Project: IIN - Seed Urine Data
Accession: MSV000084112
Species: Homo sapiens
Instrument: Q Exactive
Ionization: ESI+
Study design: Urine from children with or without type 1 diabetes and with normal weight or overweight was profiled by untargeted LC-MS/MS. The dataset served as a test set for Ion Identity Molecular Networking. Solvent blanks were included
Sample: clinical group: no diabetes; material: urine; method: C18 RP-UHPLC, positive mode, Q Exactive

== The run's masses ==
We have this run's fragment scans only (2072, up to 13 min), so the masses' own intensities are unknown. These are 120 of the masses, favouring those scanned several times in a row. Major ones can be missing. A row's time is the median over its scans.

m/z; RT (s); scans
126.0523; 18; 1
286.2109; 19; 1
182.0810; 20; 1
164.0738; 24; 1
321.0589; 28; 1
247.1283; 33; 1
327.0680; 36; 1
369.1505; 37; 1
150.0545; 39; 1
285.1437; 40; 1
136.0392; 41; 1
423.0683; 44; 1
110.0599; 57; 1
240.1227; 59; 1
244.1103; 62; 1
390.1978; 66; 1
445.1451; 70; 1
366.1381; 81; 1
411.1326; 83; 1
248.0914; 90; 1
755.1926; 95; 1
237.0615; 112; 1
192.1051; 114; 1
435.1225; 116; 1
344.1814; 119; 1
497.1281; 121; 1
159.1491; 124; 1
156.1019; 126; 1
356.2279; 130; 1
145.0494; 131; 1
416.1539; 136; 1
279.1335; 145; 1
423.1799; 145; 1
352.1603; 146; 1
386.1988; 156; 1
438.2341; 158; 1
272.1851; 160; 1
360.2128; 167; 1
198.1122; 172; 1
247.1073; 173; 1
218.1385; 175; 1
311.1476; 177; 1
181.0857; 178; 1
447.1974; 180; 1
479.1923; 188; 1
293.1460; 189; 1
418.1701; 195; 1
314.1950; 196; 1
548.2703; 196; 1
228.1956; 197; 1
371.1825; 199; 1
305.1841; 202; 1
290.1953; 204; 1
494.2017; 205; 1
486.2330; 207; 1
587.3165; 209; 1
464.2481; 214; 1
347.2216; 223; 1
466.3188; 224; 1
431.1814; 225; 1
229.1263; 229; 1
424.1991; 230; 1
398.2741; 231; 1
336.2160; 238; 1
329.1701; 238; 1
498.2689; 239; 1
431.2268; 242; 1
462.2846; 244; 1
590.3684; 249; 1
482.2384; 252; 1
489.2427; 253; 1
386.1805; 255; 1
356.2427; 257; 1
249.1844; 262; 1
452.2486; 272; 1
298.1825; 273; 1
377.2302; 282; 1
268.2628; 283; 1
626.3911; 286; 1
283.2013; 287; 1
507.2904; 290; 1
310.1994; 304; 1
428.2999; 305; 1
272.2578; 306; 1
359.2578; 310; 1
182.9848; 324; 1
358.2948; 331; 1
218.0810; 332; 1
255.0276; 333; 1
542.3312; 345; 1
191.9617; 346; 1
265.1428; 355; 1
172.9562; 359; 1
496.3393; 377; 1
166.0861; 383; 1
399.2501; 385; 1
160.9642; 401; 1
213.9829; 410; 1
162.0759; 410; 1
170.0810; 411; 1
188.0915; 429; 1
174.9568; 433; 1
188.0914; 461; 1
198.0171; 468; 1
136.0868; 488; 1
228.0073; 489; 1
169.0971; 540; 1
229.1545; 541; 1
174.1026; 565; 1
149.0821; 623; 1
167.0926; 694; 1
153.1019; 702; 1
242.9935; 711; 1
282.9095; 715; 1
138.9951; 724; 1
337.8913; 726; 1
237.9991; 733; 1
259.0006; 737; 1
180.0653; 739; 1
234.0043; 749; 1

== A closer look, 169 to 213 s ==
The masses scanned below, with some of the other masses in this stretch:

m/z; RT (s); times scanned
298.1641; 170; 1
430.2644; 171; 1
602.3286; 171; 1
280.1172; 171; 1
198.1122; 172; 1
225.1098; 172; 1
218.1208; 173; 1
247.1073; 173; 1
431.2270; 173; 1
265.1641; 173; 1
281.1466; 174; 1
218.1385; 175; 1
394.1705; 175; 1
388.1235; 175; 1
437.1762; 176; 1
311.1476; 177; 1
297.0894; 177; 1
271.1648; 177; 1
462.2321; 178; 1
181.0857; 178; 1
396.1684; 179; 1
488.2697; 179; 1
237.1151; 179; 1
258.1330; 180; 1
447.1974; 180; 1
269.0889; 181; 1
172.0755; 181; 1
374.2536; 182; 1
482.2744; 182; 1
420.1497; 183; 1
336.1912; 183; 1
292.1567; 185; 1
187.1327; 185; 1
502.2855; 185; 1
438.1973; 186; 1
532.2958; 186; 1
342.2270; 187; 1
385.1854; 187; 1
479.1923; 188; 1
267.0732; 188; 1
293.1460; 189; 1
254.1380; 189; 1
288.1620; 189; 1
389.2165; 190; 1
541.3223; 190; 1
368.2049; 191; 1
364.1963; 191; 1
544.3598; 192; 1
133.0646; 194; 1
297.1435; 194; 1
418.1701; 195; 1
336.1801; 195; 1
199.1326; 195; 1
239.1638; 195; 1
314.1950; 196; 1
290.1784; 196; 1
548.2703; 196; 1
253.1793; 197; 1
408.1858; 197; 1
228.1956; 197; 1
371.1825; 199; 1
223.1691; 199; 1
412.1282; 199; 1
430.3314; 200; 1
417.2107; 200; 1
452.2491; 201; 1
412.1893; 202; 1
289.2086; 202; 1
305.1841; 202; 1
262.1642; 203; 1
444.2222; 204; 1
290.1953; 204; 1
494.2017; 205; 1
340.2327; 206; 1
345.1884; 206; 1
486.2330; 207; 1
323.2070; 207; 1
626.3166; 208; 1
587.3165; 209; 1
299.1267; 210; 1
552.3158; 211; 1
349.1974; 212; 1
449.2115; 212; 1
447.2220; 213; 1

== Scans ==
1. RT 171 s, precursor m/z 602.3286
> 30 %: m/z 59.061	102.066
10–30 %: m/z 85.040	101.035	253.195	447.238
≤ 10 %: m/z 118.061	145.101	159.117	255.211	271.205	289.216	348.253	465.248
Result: By mass alone: 102.066 C3H8N3O+, 101.035 C3H5N2O2+, 85.040 C3H5N2O+, 59.061 C2H7N2+. No confident formula. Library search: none.

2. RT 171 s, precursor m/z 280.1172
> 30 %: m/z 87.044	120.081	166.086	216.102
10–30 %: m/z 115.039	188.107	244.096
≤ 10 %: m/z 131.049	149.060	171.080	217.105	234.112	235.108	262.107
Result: Likely formula C14H17NO5 ([M+H]+, ion C14H18NO5+). (p = 0.98). Likely class: Carboxylic acids and derivatives.
Possible structures for C14H17NO5 [M+H]+ (probability):
- 5-[[(1S)-1-carboxy-2-phenylethyl]amino]-5-oxopentanoic acid, O=C(O)CCCC(=O)NC(Cc1ccccc1)C(=O)O 0.14
- CC(CC(=O)NC(Cc1ccccc1)C(=O)O)C(=O)O (in silico) 0.04
- CC(CC(=O)O)C(=O)NC(Cc1ccccc1)C(=O)O (in silico) 0.04
- not listed 0.78
Peaks:
- 87.044: C4H7O2+
- 115.039: C5H7O3+
- 120.081: C8H10N+
- 131.049: C9H7O+
- 166.086: C9H12NO2+
- 188.107: C12H14NO+ loss of C2H4O4
- 216.102: C13H14NO2+ loss of CH2O2 + H2O
- 234.112: C13H16NO3+ loss of CH2O2
- 244.096: C14H14NO3+ loss of 2 H2O
- 262.107: C14H16NO4+ loss of H2O

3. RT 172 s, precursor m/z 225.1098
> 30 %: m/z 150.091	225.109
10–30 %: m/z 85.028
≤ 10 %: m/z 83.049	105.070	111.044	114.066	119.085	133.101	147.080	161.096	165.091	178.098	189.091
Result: The ion is C10H18NaO4+. Another ion of the same compound would help confirm this.

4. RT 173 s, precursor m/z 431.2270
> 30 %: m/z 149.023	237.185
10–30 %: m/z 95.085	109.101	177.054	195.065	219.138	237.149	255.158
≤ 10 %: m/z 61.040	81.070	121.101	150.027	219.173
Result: Tentative composition C21H35O9+. (p = 0.83).
Peaks:
- 81.070: C6H9+
- 95.085: C7H11+
- 109.101: C8H13+
- 121.101: C9H13+
- 149.023: C8H5O3+
- 177.054: C10H9O3+
- 195.065: C10H11O4+
- 219.138: C14H19O2+
- 219.173: C15H23O+
- 237.149: C14H21O3+
- 237.185: C15H25O2+
- 255.158: C14H23O4+

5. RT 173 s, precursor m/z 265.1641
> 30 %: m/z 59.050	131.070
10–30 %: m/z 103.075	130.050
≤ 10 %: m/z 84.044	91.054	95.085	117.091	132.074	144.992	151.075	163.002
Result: Likely formula C12H24O6 ([M+H]+, ion C12H25O6+). (p = 0.96).
Possible structures for C12H24O6 [M+H]+ (probability):
- 2-[2-(2-hydroxypropoxy)propoxy]propyl 2-hydroxypropanoate, CC(O)COC(C)COC(C)COC(=O)C(C)O 0.09
- CC(O)COC(C)COC(C)COC(C)C(=O)O (in silico) 0.09
- not listed 0.82
Peaks:
- 59.050: C3H7O+
- 103.075: C5H11O2+
- 117.091: C6H13O2+
- 131.070: C6H11O3+
- 151.075: C9H11O2+

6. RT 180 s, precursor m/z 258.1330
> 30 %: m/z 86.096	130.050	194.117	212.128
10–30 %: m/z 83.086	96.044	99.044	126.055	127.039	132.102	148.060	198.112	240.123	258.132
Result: Likely formula C12H19NO5 ([M+H]+, ion C12H20NO5+). (p = 0.98). Likely class: Carboxylic acids and derivatives.
Possible structures for C12H19NO5 [M+H]+ (probability):
- 2-[[(E)-hept-2-enoyl]amino]pentanedioic acid, CCCCC=CC(=O)NC(CCC(=O)O)C(=O)O 0.18
- CCC(C)C(NC(=O)CC=CCC(=O)O)C(=O)O (in silico) 0.03
- not listed 0.79
Peaks:
- 83.086: C6H11+
- 86.096: C5H12N+
- 96.044: C5H6NO+
- 99.044: C5H7O2+
- 126.055: C6H8NO2+
- 127.039: C6H7O3+
- 130.050: C5H8NO3+
- 132.102: C6H14NO2+
- 148.060: C5H10NO4+
- 194.117: C11H16NO2+ loss of CH2O2 + H2O
- 198.112: C10H16NO3+ loss of C2H4O2
- 212.128: C11H18NO3+ loss of CH2O2
- 240.123: C12H18NO4+ loss of H2O
- 258.132: C12H20NO5+ (precursor)

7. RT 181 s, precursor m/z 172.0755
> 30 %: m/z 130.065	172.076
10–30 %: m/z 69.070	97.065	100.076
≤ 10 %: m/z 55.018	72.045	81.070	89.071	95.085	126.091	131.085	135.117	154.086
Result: The ion is C11H10NO+. (p = 0.90).
Peaks:
- 55.018: C3H3O+
- 72.045: C3H6NO+
- 130.065: C9H8N+ loss of C2H2O
- 172.076: C11H10NO+ (precursor)

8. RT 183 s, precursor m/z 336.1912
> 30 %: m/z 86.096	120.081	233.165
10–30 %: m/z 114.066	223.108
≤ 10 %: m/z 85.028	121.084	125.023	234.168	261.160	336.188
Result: Likely formula C17H25N3O4 ([M+H]+, ion C17H26N3O4+). (p = 1.00). Likely class: Polypeptides.
Possible structures for C17H25N3O4 [M+H]+ (probability):
- Ile-Phe-Gly, CCC(C)C(N)C(=O)NC(Cc1ccccc1)C(=O)NCC(=O)O 0.48
- not listed 0.52
Peaks:
- 85.028: C4H5O2+
- 86.096: C5H12N+
- 114.066: C4H8N3O+
- 120.081: C8H10N+
- 223.108: C11H15N2O3+
- 233.165: C14H21N2O+
- 261.160: C15H21N2O2+ loss of C2H5NO2

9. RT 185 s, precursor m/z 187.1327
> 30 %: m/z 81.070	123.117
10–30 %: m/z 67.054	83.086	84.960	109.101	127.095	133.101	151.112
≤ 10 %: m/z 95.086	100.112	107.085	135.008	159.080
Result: Likely formula C10H18O3 ([M+H]+, ion C10H19O3+). (p = 0.95).
Peaks:
- 67.054: C5H7+
- 81.070: C6H9+
- 83.086: C6H11+
- 95.086: C7H11+ loss of C3H8O3
- 107.085: C8H11+
- 109.101: C8H13+ loss of C2H6O3
- 123.117: C9H15+ loss of CH2O2 + H2O
- 133.101: C10H13+ loss of 3 H2O
- 151.112: C10H15O+ loss of 2 H2O

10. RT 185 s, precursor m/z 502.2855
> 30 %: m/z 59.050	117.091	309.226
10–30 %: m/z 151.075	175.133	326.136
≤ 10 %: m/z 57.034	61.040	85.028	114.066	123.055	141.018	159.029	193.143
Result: Likely formula C21H40O12 ([M+NH4]+, ion C21H44NO12+). (p = 0.99). Likely class: Organooxygen compounds.
Peaks:
- 57.034: C3H5O+
- 59.050: C3H7O+
- 85.028: C4H5O2+
- 117.091: C6H13O2+
- 141.018: C6H5O4+
- 151.075: C9H11O2+
- 159.029: C6H7O5+
- 175.133: C9H19O3+
- 309.226: C15H33O6+

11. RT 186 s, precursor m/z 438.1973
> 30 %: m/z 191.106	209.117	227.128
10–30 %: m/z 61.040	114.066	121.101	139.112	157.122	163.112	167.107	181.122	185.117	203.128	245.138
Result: Likely formula C18H28O11 ([M+NH4]+, ion C18H32NO11+). (p = 0.97).
Peaks:
- 121.101: C9H13+
- 139.112: C9H15O+
- 157.122: C9H17O2+
- 163.112: C11H15O+
- 167.107: C10H15O2+
- 181.122: C11H17O2+
- 185.117: C10H17O3+
- 191.106: C12H15O2+
- 203.128: C10H19O4+
- 209.117: C12H17O3+
- 227.128: C12H19O4+
- 245.138: C12H21O5+

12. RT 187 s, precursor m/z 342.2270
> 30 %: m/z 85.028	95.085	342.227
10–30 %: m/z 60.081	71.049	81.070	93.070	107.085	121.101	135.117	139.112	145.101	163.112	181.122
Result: CAR 11:2;O, C18H31NO5, [M+H]+; acylcarnitine by its class-specific fragments. The places of the oxygens and of any double bond are not determined.
Peaks:
- 60.081: C3H10N+
- 71.049: C4H7O+
- 81.070: C6H9+
- 85.028: C4H5O2+
- 93.070: C7H9+
- 95.085: C7H11+
- 107.085: C8H11+
- 121.101: C9H13+
- 135.117: C10H15+
- 139.112: C9H15O+
- 145.101: C11H13+
- 163.112: C11H15O+
- 181.122: C11H17O2+
- 342.227: C18H32NO5+ (precursor)

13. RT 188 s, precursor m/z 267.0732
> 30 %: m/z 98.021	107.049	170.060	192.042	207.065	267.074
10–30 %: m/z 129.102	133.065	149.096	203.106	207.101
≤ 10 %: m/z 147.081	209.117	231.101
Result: Likely formula C13H12N2O3 ([M+Na]+, ion C13H12N2NaO3+). (p = 0.94).
Possible structures for C13H12N2O3 [M+Na]+ (probability):
- Indolyl-3-acryloylglycine, O=C(O)CNC(=O)C=Cc1c[nH]c2ccccc12 0.18
- 2-[3-(1H-indol-2-yl)prop-2-enoylamino]acetic acid, O=C(O)CNC(=O)C=Cc1cc2ccccc2[nH]1 0.18
- not listed 0.64
Peaks:
- 98.021: C2H5NNaO2+
- 107.049: C7H7O+
- 133.065: C9H9O+
- 147.081: C10H11O+
- 170.060: C11H8NO+ loss of C2H4NNaO2
- 192.042: C11H7NNaO+ loss of C2H5NO2
- 207.065: C12H10NNaO+•
- 267.074: C13H12N2NaO3+ (precursor)

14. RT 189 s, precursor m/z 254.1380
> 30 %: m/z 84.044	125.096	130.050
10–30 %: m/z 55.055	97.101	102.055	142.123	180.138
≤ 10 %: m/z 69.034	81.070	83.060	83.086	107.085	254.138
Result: The ion is C13H20NO4+. (p = 0.99). Likely class: Carboxylic acids and derivatives.
Peaks:
- 55.055: C4H7+
- 69.034: C4H5O+
- 83.086: C6H11+
- 84.044: C4H6NO+
- 97.101: C7H13+
- 102.055: C4H8NO2+
- 125.096: C8H13O+
- 130.050: C5H8NO3+
- 142.123: C8H16NO+
- 180.138: C11H18NO+ loss of C2H2O3
- 254.138: C13H20NO4+ (precursor)

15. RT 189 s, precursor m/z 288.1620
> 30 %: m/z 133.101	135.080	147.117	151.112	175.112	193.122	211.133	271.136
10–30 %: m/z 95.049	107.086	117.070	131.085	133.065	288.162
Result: Precursor ion composition C14H26NO3S+; no structure assigned.
Peaks:
- 95.049: C6H7O+
- 107.086: C8H11+
- 117.070: C9H9+
- 131.085: C10H11+
- 133.065: C9H9O+
- 133.101: C10H13+
- 135.080: C9H11O+
- 147.117: C11H15+
- 151.112: C10H15O+
- 175.112: C12H15O+
- 193.122: C12H17O2+
- 211.133: C12H19O3+ loss of C2H7NS
- 271.136: C14H23O3S+ loss of NH3
- 288.162: C14H26NO3S+ (precursor)

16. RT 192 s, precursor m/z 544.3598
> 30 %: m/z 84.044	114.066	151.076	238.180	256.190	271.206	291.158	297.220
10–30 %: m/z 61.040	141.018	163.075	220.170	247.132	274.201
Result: By mass alone: 114.066 C4H8N3O+, 84.044 C4H6NO+. Commonly read as 84.044 (glutamate or glutamine fragment), though other structures fit. No confident formula. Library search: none.

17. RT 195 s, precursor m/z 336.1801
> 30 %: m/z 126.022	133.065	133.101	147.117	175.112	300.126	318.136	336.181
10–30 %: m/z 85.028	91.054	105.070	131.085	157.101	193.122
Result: The ion is C18H26NO5+. (p = 0.97).
Peaks:
- 85.028: C4H5O2+
- 91.054: C7H7+
- 105.070: C8H9+
- 131.085: C10H11+
- 133.065: C9H9O+
- 133.101: C10H13+
- 147.117: C11H15+
- 157.101: C12H13+
- 175.112: C12H15O+
- 193.122: C12H17O2+
- 336.181: C18H26NO5+ (precursor)

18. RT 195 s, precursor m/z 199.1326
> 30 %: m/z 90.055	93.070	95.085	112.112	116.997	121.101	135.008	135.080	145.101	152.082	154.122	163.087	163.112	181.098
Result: The ion is C11H19O3+. (p = 0.99).
Peaks:
- 93.070: C7H9+
- 95.085: C7H11+
- 121.101: C9H13+ loss of C2H6O3
- 135.080: C9H11O+
- 145.101: C11H13+ loss of 3 H2O
- 163.112: C11H15O+ loss of 2 H2O

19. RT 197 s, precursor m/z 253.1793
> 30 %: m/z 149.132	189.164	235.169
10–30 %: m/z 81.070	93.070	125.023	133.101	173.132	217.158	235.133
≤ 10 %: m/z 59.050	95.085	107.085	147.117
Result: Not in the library, but it fragments like parthenolide (C=C1C(=O)OC2C1CCC(C)=CCCC1(C)OC21) offset by +4.0313 = +H4. So [M+H]+ of C15H24O3. Treat the relationship as a lead only.
Peaks:
- 81.070: C6H9+
- 93.070: C7H9+
- 95.085: C7H11+
- 107.085: C8H11+
- 133.101: C10H13+
- 147.117: C11H15+
- 149.132: C11H17+
- 189.164: C14H21+ loss of CH2O2 + H2O
- 217.158: C15H21O+ loss of 2 H2O
- 235.169: C15H23O2+ loss of H2O

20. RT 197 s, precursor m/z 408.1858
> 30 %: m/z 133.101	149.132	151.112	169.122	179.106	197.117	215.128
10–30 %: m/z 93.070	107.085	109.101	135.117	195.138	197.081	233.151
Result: Likely formula C17H26O10 ([M+NH4]+, ion C17H30NO10+). (p = 0.97).
Peaks:
- 93.070: C7H9+
- 107.085: C8H11+
- 109.101: C8H13+
- 133.101: C10H13+
- 135.117: C10H15+
- 149.132: C11H17+
- 151.112: C10H15O+
- 169.122: C10H17O2+
- 179.106: C11H15O2+
- 195.138: C12H19O2+
- 197.081: C10H13O4+
- 197.117: C11H17O3+
- 215.128: C11H19O4+

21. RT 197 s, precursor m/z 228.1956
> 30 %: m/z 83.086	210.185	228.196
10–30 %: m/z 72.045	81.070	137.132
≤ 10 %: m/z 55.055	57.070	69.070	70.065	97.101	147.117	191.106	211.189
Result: The ion is C13H26NO2+. (p = 1.00).
Peaks:
- 55.055: C4H7+
- 57.070: C4H9+
- 69.070: C5H9+
- 70.065: C4H8N+
- 72.045: C3H6NO+
- 81.070: C6H9+
- 83.086: C6H11+
- 97.101: C7H13+
- 137.132: C10H17+ loss of C3H9NO2
- 147.117: C11H15+
- 210.185: C13H24NO+ loss of H2O
- 228.196: C13H26NO2+ (precursor)

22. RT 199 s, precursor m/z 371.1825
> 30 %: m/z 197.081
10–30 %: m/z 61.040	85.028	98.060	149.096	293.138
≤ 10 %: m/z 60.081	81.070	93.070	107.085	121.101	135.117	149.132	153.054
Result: Tentative composition C20H28NaO5+. (p = 0.59).
Peaks:
- 81.070: C6H9+
- 85.028: C4H5O2+
- 93.070: C7H9+
- 107.085: C8H11+
- 121.101: C9H13+
- 135.117: C10H15+
- 149.096: C10H13O+
- 149.132: C11H17+
- 153.054: C8H9O3+
- 197.081: C10H13O4+
- 293.138: C16H21O5+ loss of C4H7Na

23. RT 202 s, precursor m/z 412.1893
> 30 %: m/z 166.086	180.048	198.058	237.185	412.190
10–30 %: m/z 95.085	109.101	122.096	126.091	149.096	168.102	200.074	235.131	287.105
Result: The ion is C19H30N3O5S+. (p = 0.93).
Peaks:
- 95.085: C7H11+
- 109.101: C8H13+
- 122.096: C8H12N+
- 126.091: C7H12NO+
- 149.096: C10H13O+
- 166.086: C9H12NO2+
- 168.102: C9H14NO2+
- 180.048: C9H10NOS+
- 198.058: C9H12NO2S+
- 200.074: C9H14NO2S+
- 235.131: C12H17N3O2+•
- 237.185: C15H25O2+
- 287.105: C12H19N2O4S+
- 412.190: C19H30N3O5S+ (precursor)

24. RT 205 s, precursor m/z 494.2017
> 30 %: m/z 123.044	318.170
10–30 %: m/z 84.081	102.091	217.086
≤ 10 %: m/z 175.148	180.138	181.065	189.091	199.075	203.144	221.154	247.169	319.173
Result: The ion is C24H32NO10+. (p = 0.96).
Peaks:
- 84.081: C5H10N+
- 102.091: C5H12NO+
- 123.044: C7H7O2+
- 175.148: C13H19+
- 180.138: C11H18NO+
- 181.065: C13H9O+
- 189.091: C12H13O2+
- 199.075: C13H11O2+
- 203.144: C14H19O+
- 217.086: C13H13O3+
- 221.154: C14H21O2+
- 247.169: C16H23O2+
- 318.170: C18H24NO4+

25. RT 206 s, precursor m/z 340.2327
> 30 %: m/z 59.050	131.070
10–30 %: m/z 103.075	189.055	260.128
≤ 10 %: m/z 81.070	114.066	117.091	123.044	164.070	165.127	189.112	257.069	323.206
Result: Likely formula C15H30O7 ([M+NH4]+, ion C15H34NO7+). (p = 0.97).
Possible structures for C15H30O7 [M+NH4]+ (probability):
- CC(O)COC(C)COC(C)COC(C)COC(C)C(=O)O (in silico) 0.13
- not listed 0.87
Peaks:
- 59.050: C3H7O+
- 103.075: C5H11O2+
- 117.091: C6H13O2+
- 131.070: C6H11O3+
- 164.070: C9H10NO2+
- 323.206: C15H31O7+ loss of NH3

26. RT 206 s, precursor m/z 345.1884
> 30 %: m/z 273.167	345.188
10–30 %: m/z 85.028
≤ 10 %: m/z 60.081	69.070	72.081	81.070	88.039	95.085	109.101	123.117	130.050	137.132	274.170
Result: Comes out with scan 25, and together they fit one molecule, C15H30O7, as [M+NH4]+ there and [M+Na]+ here. The ion is then C15H30NaO7+.
Peaks:
- 81.070: C6H9+
- 85.028: C4H5O2+
- 95.085: C7H11+
- 137.132: C10H17+
- 273.167: C12H26NaO5+ loss of C3H4O2
- 345.188: C15H30NaO7+ (precursor)

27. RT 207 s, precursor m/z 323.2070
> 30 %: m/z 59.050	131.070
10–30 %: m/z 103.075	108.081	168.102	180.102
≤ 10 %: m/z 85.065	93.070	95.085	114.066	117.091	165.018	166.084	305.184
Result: Comes out with scan 25, and together they fit one molecule, C15H30O7, as [M+NH4]+ there and [M+H]+ here. That would make the ion C15H31O7+.
Possible structures for C15H30O7 [M+H]+ (probability):
- CC(O)COC(C)COC(C)COC(C)COC(C)C(=O)O (in silico) 0.16
- CC(O)COC(C)COC(C)COC(C)COCCC(=O)O 0.03
- not listed 0.81
Peaks:
- 59.050: C3H7O+
- 103.075: C5H11O2+
- 131.070: C6H11O3+

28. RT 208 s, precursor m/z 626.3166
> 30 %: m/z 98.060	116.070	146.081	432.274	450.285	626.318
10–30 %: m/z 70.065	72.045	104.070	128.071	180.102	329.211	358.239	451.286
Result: Neutral losses: C6H8O6 to 450.285. Formula candidates: C31H48NO12+, score 0.61. Under C31H48NO12+: fragments: 450.285 C25H40NO6+, 432.274 C25H38NO5+, 358.239 C22H32NO3+, 329.211 C21H29O3+, 180.102 C10H14NO2+. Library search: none.

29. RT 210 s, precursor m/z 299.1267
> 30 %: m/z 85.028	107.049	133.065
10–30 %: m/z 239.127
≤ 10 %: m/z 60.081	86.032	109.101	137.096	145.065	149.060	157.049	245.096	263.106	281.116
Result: The ion is C18H19O4+. (p = 1.00).
Peaks:
- 85.028: C4H5O2+
- 107.049: C7H7O+
- 109.101: C8H13+
- 133.065: C9H9O+
- 137.096: C9H13O+
- 157.049: C7H9O4+
- 263.106: C18H15O2+ loss of 2 H2O

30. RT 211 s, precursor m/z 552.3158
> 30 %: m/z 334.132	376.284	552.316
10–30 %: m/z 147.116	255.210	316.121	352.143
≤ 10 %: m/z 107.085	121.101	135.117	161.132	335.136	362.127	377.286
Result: Tentative composition C29H46NO9+. (p = 0.57).
Peaks:
- 107.085: C8H11+
- 121.101: C9H13+
- 135.117: C10H15+
- 147.116: C11H15+
- 161.132: C12H17+
- 255.210: C19H27+
- 376.284: C23H38NO3+
- 552.316: C29H46NO9+ (precursor)

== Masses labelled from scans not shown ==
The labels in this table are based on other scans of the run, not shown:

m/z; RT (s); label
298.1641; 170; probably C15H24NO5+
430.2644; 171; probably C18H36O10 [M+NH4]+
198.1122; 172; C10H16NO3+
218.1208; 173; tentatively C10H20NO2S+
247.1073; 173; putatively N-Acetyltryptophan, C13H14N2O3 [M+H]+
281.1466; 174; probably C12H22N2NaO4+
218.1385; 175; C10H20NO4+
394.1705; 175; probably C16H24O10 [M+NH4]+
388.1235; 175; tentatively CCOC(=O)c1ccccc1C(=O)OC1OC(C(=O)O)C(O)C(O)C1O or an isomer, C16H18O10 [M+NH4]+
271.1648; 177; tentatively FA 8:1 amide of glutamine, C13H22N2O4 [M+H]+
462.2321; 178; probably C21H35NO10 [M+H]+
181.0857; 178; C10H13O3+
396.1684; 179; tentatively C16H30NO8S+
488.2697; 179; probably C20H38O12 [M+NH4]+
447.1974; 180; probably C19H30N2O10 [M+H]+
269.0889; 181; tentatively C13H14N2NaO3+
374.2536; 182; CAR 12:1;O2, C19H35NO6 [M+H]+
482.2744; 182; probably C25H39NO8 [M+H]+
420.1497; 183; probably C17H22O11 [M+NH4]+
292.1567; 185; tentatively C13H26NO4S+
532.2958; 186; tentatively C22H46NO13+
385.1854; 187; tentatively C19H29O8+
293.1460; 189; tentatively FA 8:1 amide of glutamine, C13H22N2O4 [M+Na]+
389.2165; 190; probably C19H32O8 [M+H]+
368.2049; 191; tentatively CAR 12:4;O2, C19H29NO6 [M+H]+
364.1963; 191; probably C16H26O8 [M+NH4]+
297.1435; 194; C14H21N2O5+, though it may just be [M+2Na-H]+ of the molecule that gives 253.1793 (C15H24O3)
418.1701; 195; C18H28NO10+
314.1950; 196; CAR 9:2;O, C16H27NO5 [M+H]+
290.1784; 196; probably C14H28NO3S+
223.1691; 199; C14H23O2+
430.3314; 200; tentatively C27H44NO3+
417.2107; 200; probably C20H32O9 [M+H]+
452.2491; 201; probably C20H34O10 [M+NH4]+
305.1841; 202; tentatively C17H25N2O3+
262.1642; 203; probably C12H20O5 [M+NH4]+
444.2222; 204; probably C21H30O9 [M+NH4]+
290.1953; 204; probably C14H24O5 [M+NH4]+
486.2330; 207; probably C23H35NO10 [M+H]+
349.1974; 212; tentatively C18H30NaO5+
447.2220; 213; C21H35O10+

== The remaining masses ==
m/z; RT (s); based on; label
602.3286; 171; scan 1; unknown
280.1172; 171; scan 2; probably C14H17NO5 [M+H]+
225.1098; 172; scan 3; probably C10H18NaO4+
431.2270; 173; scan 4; tentatively C21H35O9+
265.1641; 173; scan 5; probably C12H24O6 [M+H]+
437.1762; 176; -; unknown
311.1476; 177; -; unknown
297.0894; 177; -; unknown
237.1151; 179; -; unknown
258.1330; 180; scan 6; probably C12H19NO5 [M+H]+
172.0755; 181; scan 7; C11H10NO+
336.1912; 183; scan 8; probably C17H25N3O4 [M+H]+
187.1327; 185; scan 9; probably C10H18O3 [M+H]+
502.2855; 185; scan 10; probably C21H40O12 [M+NH4]+
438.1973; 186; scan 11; probably C18H28O11 [M+NH4]+
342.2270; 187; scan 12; CAR 11:2;O, C18H31NO5 [M+H]+
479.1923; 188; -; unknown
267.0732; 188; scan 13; probably C13H12N2O3 [M+Na]+
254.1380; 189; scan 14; C13H20NO4+
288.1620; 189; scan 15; C14H26NO3S+
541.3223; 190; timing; probably [2M+H]+ of the molecule that gives 293.1460 (tentatively FA 8:1 amide of glutamine)
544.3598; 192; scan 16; unknown
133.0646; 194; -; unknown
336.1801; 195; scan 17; C18H26NO5+
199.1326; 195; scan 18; C11H19O3+
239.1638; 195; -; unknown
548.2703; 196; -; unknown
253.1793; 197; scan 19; probably C15H24O3 [M+H]+
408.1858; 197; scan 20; probably C17H26O10 [M+NH4]+
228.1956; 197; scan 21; C13H26NO2+
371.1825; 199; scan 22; tentatively C20H28NaO5+
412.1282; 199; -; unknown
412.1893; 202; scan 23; C19H30N3O5S+
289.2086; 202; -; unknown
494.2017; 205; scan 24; C24H32NO10+
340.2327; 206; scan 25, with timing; probably [M+NH4]+ of the molecule that gives 323.2070 (C15H30O7)
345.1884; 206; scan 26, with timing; probably [M+Na]+ of the molecule that gives 323.2070 (C15H30O7)
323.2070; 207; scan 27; probably C15H30O7 [M+H]+
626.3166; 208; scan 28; unknown
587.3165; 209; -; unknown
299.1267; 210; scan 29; C18H19O4+
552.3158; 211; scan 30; tentatively C29H46NO9+
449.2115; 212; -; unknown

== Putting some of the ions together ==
- At 189 s, 2 masses probably come from one molecule, tentatively FA 8:1 amide of glutamine (C13H22N2O4): 293.1460 [M+Na]+ and 541.3223 [2M+H]+.
- At 207 s, 3 masses probably come from one molecule, C15H30O7: 323.2070 [M+H]+, 345.1884 [M+Na]+ and 340.2327 [M+NH4]+.